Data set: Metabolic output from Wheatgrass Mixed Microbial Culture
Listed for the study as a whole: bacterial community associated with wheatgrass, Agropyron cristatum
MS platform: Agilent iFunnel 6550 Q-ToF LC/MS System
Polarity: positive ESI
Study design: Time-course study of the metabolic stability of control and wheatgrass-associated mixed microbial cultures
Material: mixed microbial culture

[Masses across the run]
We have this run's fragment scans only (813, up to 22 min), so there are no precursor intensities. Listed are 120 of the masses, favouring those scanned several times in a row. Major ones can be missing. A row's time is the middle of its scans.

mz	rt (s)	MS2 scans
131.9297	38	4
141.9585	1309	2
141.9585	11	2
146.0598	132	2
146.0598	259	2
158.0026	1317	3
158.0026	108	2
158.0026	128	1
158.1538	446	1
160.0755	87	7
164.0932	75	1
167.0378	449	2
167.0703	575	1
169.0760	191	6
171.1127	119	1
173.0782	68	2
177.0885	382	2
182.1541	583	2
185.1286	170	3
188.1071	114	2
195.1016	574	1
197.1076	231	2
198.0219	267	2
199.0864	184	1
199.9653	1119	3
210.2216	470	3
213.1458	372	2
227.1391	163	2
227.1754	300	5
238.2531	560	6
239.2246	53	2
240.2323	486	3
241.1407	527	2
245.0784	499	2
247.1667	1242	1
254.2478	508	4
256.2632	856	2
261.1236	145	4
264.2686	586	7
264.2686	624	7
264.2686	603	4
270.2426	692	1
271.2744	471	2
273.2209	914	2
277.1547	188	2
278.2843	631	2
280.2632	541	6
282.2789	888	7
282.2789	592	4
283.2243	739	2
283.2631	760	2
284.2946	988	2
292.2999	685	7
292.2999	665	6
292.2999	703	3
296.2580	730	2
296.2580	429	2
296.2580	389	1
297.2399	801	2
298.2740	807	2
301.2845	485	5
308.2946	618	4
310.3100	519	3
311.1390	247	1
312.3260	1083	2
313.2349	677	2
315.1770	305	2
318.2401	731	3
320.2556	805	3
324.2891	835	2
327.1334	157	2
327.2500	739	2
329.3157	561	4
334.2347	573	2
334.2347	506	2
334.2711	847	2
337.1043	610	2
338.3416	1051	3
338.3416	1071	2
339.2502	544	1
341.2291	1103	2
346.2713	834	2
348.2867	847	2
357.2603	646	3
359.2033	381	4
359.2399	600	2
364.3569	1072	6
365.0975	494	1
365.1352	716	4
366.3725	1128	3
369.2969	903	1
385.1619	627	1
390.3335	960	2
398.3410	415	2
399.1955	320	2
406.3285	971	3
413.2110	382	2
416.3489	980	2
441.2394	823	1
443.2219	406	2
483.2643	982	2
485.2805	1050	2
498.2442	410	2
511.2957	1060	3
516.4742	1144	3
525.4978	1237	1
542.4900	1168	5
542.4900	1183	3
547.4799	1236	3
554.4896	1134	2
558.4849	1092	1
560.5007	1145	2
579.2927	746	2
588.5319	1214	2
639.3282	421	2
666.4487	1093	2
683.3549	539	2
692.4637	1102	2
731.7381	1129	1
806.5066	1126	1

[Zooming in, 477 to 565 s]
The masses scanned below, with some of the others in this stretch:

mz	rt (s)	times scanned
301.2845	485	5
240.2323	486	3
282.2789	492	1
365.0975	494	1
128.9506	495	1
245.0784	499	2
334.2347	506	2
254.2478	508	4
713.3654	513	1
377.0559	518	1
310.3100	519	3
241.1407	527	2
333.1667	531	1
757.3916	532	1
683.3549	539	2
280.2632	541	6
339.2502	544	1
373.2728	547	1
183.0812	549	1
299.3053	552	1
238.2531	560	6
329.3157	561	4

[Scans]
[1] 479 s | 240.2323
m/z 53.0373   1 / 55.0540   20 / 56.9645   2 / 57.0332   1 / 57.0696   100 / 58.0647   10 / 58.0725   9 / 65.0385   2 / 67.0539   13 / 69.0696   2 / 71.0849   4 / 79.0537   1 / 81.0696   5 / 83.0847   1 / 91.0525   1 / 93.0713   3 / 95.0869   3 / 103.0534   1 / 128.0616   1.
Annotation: Ion formula C15H30NO+; adduct and structure open.
Peak formulas, by exact mass:
- m/z 55.0540 C4H7+ loss of C11H23NO
- m/z 57.0696 C4H9+ loss of C11H21NO
- m/z 58.0647 C3H8N+ loss of C12H22O
- m/z 67.0539 C5H7+ loss of C10H23NO
- m/z 71.0849 C5H11+ loss of C10H19NO
- m/z 81.0696 C6H9+ loss of C9H21NO

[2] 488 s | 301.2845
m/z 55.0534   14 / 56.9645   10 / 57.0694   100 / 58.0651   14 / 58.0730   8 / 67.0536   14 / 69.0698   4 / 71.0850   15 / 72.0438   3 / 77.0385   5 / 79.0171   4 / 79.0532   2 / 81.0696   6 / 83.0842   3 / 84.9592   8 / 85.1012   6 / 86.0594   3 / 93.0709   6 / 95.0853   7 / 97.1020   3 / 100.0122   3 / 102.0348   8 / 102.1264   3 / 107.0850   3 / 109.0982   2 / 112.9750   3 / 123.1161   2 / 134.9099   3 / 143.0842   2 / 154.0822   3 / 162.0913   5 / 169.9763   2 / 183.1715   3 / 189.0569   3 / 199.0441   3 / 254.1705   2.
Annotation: C17H37N2O2+; most likely C17H36N2O2 as [M+H]+. No structure assigned.
Peak formulas, by exact mass:
- m/z 55.0534 C4H7+
- m/z 57.0694 C4H9+
- m/z 58.0651 C3H8N+
- m/z 67.0536 C5H7+
- m/z 69.0698 C5H9+
- m/z 71.0850 C5H11+
- m/z 77.0385 C6H5+
- m/z 79.0171 C5H3O+
- m/z 81.0696 C6H9+
- m/z 85.1012 C6H13+
- m/z 95.0853 C7H11+
Candidates for C17H36N2O2 [M+H]+, with the chance of each:
- 0.48 lauramidopropyl dimethylamine oxide, CCCCCCCCCCCC(=O)NCCC[N+](C)(C)[O-]
- 0.06 1-(dodecanoylamino)-N,N-dimethylpropan-1-amine oxide, CCCCCCCCCCCC(=O)NC(CC)[N+](C)(C)[O-]
- 0.46 other

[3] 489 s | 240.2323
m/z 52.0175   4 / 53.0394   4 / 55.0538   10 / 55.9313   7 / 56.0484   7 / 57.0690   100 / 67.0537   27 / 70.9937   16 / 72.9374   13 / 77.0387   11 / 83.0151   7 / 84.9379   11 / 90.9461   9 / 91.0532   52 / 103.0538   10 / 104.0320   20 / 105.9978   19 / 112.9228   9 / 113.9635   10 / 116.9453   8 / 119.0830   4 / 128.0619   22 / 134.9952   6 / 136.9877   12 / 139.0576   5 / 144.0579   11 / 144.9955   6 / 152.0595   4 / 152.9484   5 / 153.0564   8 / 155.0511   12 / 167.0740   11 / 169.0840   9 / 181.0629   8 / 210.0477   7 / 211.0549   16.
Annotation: Tentative composition C15H30NO+.
Peak formulas, by exact mass:
- m/z 55.0538 C4H7+ loss of C11H23NO
- m/z 56.0484 C3H6N+ loss of C12H24O
- m/z 57.0690 C4H9+ loss of C11H21NO
- m/z 67.0537 C5H7+ loss of C10H23NO
- m/z 77.0387 C6H5+
- m/z 91.0532 C7H7+

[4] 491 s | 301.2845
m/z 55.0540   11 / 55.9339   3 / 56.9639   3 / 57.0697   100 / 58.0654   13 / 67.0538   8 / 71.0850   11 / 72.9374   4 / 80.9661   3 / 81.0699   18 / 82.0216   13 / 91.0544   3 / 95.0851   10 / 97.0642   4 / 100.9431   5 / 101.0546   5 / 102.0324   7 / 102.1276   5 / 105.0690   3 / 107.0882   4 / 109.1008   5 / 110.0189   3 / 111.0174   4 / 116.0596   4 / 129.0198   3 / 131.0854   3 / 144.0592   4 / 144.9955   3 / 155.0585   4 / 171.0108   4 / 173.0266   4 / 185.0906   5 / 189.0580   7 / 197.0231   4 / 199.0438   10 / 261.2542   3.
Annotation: Ion formula C17H37N2O2+; adduct and structure open.
Peak formulas, by exact mass:
- m/z 55.0540 C4H7+
- m/z 57.0697 C4H9+
- m/z 58.0654 C3H8N+
- m/z 67.0538 C5H7+
- m/z 71.0850 C5H11+
- m/z 81.0699 C6H9+
- m/z 95.0851 C7H11+
- m/z 102.1276 C6H16N+ loss of C11H21NO2
- m/z 109.1008 C8H13+

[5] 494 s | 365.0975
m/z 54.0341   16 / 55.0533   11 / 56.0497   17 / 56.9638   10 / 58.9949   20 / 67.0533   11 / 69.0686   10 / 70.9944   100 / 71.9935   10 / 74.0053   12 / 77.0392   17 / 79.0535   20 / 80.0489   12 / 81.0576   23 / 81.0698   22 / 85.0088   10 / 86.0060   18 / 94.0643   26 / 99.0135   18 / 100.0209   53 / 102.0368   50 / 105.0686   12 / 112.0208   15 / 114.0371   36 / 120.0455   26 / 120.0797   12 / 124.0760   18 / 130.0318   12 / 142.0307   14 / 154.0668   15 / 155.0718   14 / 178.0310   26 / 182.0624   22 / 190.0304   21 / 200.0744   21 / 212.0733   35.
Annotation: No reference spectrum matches. Formula: undetermined. Fragments with one fitting formula: 124.0760 C7H10NO+, 94.0643 C6H8N+, 81.0698 C6H9+, 80.0489 C5H6N+, 79.0535 C6H7+, 77.0392 C6H5+, 56.0497 C3H6N+, 54.0341 C3H4N+.

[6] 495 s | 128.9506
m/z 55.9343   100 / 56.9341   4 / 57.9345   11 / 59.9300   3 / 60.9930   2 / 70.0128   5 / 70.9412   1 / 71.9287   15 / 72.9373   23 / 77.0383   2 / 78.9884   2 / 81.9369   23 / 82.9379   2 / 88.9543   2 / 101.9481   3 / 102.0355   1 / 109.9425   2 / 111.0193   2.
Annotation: Reads as inorganic or metal-containing ion.

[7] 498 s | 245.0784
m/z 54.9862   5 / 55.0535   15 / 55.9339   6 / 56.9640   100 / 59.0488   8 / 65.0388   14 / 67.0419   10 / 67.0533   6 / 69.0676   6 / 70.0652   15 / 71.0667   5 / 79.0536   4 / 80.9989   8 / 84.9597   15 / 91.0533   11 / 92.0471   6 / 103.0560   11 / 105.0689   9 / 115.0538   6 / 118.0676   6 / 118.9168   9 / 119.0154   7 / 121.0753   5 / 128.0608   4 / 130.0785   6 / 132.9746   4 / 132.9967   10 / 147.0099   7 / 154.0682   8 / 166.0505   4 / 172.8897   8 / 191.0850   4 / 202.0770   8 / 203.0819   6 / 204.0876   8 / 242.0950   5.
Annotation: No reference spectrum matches. Formula: undetermined. Fragments with one fitting formula: 121.0753 C7H9N2+, 115.0538 C9H7+, 91.0533 C7H7+, 70.0652 C4H8N+, 65.0388 C5H5+, 59.0488 C3H7O+, 55.0535 C4H7+. Commonly read as 70.0652 (proline immonium), though other structures fit.

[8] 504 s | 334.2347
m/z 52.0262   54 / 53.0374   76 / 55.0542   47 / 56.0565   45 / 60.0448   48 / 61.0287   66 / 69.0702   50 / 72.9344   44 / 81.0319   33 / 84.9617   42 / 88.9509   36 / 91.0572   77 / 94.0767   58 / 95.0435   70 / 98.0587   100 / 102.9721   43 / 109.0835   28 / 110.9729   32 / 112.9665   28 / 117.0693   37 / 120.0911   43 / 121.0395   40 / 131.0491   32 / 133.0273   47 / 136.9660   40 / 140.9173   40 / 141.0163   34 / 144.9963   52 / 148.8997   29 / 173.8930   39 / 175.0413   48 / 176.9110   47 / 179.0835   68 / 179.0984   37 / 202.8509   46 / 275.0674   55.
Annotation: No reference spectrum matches. Formula: undetermined. Fragments with one fitting formula: 117.0693 C9H9+, 69.0702 C5H9+, 61.0287 C2H5O2+, 60.0448 C2H6NO+, 55.0542 C4H7+.

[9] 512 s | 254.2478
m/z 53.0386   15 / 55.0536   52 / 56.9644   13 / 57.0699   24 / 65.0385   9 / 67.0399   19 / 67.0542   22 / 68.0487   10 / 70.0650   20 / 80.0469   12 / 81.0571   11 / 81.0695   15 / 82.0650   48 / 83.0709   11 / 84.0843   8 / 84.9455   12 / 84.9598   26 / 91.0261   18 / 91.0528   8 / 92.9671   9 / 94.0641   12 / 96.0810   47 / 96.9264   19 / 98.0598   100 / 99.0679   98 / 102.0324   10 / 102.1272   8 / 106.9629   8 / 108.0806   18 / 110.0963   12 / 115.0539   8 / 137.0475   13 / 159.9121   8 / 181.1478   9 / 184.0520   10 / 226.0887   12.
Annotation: C16H32NO+; most likely C16H31NO as [M+H]+. No structure assigned.
Peak formulas, by exact mass:
- m/z 53.0386 C4H5+
- m/z 55.0536 C4H7+ loss of C12H25NO
- m/z 57.0699 C4H9+ loss of C12H23NO
- m/z 65.0385 C5H5+
- m/z 67.0542 C5H7+ loss of C11H25NO
- m/z 68.0487 C4H6N+ loss of C12H26O
- m/z 70.0650 C4H8N+ loss of C12H24O
- m/z 81.0695 C6H9+ loss of C10H23NO
- m/z 82.0650 C5H8N+ loss of C11H24O
- m/z 94.0641 C6H8N+
- m/z 96.0810 C6H10N+ loss of C10H22O
- m/z 98.0598 C5H8NO+ loss of C11H24
- m/z 102.1272 C6H16N+ loss of C10H16O
- m/z 108.0806 C7H10N+
- m/z 110.0963 C7H12N+ loss of C9H20O

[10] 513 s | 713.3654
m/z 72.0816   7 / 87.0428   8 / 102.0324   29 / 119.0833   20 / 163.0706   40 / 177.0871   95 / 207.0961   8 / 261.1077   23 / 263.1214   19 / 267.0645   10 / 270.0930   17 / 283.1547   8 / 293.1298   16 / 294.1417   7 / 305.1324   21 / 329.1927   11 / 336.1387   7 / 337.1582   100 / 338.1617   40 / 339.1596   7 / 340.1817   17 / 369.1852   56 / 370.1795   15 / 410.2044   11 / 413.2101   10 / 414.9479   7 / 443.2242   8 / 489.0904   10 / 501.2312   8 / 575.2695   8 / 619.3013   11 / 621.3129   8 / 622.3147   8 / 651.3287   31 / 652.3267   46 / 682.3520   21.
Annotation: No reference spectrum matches. Candidate ion formulas, none certain: C33H58N2NaO11S+ 0.15.

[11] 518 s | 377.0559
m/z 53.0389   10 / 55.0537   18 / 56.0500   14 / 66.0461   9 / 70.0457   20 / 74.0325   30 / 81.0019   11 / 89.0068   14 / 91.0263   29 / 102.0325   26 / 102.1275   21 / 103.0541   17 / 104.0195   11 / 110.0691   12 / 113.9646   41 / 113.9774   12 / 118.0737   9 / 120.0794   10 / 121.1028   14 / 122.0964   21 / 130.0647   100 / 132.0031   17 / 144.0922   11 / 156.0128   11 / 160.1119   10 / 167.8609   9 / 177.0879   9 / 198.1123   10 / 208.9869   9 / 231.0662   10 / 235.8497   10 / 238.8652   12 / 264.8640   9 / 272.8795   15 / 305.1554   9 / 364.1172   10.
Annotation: [M+H]+ of C18H11F3N2O2S, probably lidorestat, O=C(O)Cn1cc(Cc2nc3c(F)c(F)cc(F)c3s2)c2ccccc21.

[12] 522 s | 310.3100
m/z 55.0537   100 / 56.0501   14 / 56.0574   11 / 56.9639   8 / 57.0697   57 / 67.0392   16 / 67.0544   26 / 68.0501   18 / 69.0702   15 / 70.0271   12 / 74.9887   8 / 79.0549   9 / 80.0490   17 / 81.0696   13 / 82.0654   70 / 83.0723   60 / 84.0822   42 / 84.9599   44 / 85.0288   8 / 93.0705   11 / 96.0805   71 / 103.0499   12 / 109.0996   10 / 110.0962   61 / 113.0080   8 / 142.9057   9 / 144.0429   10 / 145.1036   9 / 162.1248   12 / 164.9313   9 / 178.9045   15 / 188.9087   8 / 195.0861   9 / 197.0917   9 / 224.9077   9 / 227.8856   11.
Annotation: C20H40NO+; most likely C20H39NO as [M+H]+. No structure assigned.
Peak formulas, by exact mass:
- m/z 55.0537 C4H7+
- m/z 56.0501 C3H6N+
- m/z 57.0697 C4H9+
- m/z 67.0544 C5H7+
- m/z 68.0501 C4H6N+
- m/z 69.0702 C5H9+
- m/z 79.0549 C6H7+
- m/z 80.0490 C5H6N+
- m/z 81.0696 C6H9+
- m/z 82.0654 C5H8N+
- m/z 93.0705 C7H9+
- m/z 96.0805 C6H10N+
- m/z 110.0962 C7H12N+

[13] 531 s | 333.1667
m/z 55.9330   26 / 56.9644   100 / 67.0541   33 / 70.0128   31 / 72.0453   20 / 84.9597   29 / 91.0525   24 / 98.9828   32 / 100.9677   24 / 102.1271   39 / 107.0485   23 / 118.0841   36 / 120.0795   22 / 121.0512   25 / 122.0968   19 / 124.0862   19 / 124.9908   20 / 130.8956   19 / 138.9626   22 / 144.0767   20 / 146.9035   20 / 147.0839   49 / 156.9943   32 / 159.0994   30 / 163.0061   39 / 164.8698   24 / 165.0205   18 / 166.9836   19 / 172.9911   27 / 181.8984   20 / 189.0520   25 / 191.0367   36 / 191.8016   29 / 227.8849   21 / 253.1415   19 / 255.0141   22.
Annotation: Tentative composition C15H21N6O3+. A better scan would help confirm this. Much of the strong signal is not assigned to this ion.

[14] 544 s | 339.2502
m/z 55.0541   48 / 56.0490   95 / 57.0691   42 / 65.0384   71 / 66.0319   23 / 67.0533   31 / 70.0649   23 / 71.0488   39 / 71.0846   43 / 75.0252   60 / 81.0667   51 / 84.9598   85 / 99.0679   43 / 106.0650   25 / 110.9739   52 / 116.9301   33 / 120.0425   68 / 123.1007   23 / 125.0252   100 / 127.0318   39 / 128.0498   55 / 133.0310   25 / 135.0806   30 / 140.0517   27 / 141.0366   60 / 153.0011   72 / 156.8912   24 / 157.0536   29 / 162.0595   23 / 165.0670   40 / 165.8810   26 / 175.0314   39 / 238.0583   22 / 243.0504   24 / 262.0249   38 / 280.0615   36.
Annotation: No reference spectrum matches. Formula: undetermined. Fragments with one fitting formula: 135.0806 C9H11O+, 128.0498 C9H6N+, 106.0650 C7H8N+, 71.0846 C5H11+, 70.0649 C4H8N+, 65.0384 C5H5+, 57.0691 C4H9+, 56.0490 C3H6N+, 55.0541 C4H7+. Commonly read as 70.0649 (proline immonium), though other structures fit.

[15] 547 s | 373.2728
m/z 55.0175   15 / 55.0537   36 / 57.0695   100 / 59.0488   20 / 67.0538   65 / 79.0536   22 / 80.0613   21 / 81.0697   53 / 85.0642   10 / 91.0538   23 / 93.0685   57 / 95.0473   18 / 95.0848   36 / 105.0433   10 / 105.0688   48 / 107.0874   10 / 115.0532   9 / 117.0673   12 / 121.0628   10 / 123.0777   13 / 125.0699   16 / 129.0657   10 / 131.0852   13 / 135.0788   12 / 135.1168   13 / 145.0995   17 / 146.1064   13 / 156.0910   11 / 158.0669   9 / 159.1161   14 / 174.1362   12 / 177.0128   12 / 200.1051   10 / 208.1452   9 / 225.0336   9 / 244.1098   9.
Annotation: Tentative composition C24H37O3+.
Peak formulas, by exact mass:
- m/z 55.0175 C3H3O+
- m/z 55.0537 C4H7+
- m/z 57.0695 C4H9+
- m/z 59.0488 C3H7O+
- m/z 67.0538 C5H7+
- m/z 79.0536 C6H7+
- m/z 81.0697 C6H9+
- m/z 85.0642 C5H9O+
- m/z 91.0538 C7H7+
- m/z 95.0848 C7H11+
- m/z 105.0688 C8H9+
- m/z 115.0532 C9H7+
- m/z 131.0852 C10H11+
- m/z 135.1168 C10H15+
- m/z 159.1161 C12H15+

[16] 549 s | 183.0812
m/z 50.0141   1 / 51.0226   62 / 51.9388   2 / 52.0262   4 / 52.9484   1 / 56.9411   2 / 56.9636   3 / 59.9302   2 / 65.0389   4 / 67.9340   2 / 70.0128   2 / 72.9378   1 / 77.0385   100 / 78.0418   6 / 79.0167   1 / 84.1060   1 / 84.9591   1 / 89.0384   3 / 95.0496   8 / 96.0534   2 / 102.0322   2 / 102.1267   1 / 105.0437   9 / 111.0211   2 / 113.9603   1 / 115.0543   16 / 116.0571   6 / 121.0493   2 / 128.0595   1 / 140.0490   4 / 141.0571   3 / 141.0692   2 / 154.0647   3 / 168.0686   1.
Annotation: C13H11O+; most likely C13H10O as [M+H]+. No structure assigned.
Peak formulas, by exact mass:
- m/z 51.0226 C4H3+ loss of C9H8O
- m/z 77.0385 C6H5+ loss of C7H6O
- m/z 95.0496 C6H7O+ loss of C7H4
- m/z 115.0543 C9H7+ loss of C4H4O
Candidates for C13H10O [M+H]+, with the chance of each:
- 0.22 Benzophenone, O=C(c1ccccc1)c1ccccc1
- 0.78 other

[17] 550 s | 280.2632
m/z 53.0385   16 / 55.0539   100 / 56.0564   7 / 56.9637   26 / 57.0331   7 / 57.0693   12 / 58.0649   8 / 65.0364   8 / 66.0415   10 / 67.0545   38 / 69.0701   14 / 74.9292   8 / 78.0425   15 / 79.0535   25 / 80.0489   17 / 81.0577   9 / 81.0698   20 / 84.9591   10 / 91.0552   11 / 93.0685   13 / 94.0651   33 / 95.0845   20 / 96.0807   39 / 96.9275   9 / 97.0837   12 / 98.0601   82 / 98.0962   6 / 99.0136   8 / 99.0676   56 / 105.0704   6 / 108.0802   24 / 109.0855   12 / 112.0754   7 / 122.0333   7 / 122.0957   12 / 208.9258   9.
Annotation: C18H34NO+; most likely C18H33NO as [M+H]+. No structure assigned.
Peak formulas, by exact mass:
- m/z 53.0385 C4H5+
- m/z 55.0539 C4H7+
- m/z 57.0331 C3H5O+
- m/z 57.0693 C4H9+
- m/z 58.0649 C3H8N+
- m/z 67.0545 C5H7+
- m/z 69.0701 C5H9+
- m/z 79.0535 C6H7+
- m/z 80.0489 C5H6N+
- m/z 81.0698 C6H9+ loss of C12H25NO
- m/z 94.0651 C6H8N+ loss of C12H26O
- m/z 95.0845 C7H11+ loss of C11H23NO
- m/z 96.0807 C6H10N+ loss of C12H24O
- m/z 98.0601 C5H8NO+ loss of C13H26
- m/z 98.0962 C6H12N+ loss of C12H22O
- m/z 105.0704 C8H9+
- m/z 108.0802 C7H10N+ loss of C11H24O
- m/z 112.0754 C6H10NO+ loss of C12H24
- m/z 122.0957 C8H12N+ loss of C10H22O

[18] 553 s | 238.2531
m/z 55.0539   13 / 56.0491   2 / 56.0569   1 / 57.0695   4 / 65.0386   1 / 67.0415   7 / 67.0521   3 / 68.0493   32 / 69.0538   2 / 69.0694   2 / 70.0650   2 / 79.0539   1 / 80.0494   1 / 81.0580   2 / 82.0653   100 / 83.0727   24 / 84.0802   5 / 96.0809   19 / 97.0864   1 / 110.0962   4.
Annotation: Tentatively 5-methyl-4-undecyl-3,4-dihydro-2H-pyrrole, CCCCCCCCCCCC1CCN=C1C or a related isomer (C16H31N, [M+H]+).
Peak formulas, by exact mass:
- m/z 55.0539 C4H7+ loss of C12H25N
- m/z 68.0493 C4H6N+ loss of C12H26
- m/z 82.0653 C5H8N+ loss of C11H24
- m/z 84.0802 C5H10N+ loss of C11H22
- m/z 96.0809 C6H10N+ loss of C10H22
- m/z 110.0962 C7H12N+ loss of C9H20

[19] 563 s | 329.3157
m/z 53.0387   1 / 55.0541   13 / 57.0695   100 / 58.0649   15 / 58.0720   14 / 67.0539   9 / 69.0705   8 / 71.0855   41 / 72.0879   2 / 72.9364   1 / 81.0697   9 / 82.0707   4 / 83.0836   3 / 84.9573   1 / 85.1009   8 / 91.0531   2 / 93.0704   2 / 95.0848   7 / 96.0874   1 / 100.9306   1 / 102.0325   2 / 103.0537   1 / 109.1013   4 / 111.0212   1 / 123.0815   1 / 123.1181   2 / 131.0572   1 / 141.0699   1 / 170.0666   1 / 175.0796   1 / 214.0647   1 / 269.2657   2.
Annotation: Tentatively N,N-dimethyl-3-(tetradecanoylamino)propan-1-amine oxide, CCCCCCCCCCCCCC(=O)NCCC[N+](C)(C)[O-] or a related isomer (C19H40N2O2, [M+H]+). Likely class: Fatty Acyls.
Peak formulas, by exact mass:
- m/z 55.0541 C4H7+
- m/z 57.0695 C4H9+
- m/z 58.0649 C3H8N+
- m/z 67.0539 C5H7+
- m/z 69.0705 C5H9+
- m/z 71.0855 C5H11+
- m/z 81.0697 C6H9+
- m/z 85.1009 C6H13+
- m/z 95.0848 C7H11+
- m/z 109.1013 C8H13+

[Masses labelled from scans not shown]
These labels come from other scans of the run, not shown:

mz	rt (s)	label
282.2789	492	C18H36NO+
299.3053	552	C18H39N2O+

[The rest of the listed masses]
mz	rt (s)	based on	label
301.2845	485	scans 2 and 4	probably C17H36N2O2 [M+H]+
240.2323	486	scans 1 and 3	C15H30NO+
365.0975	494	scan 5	no label
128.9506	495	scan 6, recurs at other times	probably an inorganic or metal-containing ion (perhaps background, or a peak's tail)
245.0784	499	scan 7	no label
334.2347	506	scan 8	no label
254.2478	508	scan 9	probably C16H31NO [M+H]+
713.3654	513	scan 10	no label
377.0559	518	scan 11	likely lidorestat, C18H11F3N2O2S [M+H]+
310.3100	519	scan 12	probably C20H39NO [M+H]+
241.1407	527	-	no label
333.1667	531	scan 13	tentatively C15H21N6O3+ (the spectrum may be mixed)
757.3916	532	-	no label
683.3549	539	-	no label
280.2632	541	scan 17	probably C18H33NO [M+H]+
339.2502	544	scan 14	no label
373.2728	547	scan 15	tentatively C24H37O3+
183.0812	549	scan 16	probably C13H10O [M+H]+
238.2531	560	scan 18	tentatively 5-methyl-4-undecyl-3,4-dihydro-2H-pyrrole or an isomer, C16H31N [M+H]+
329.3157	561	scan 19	tentatively N,N-dimethyl-3-(tetradecanoylamino)propan-1-amine oxide or an isomer, C19H40N2O2 [M+H]+, usually a lab contaminant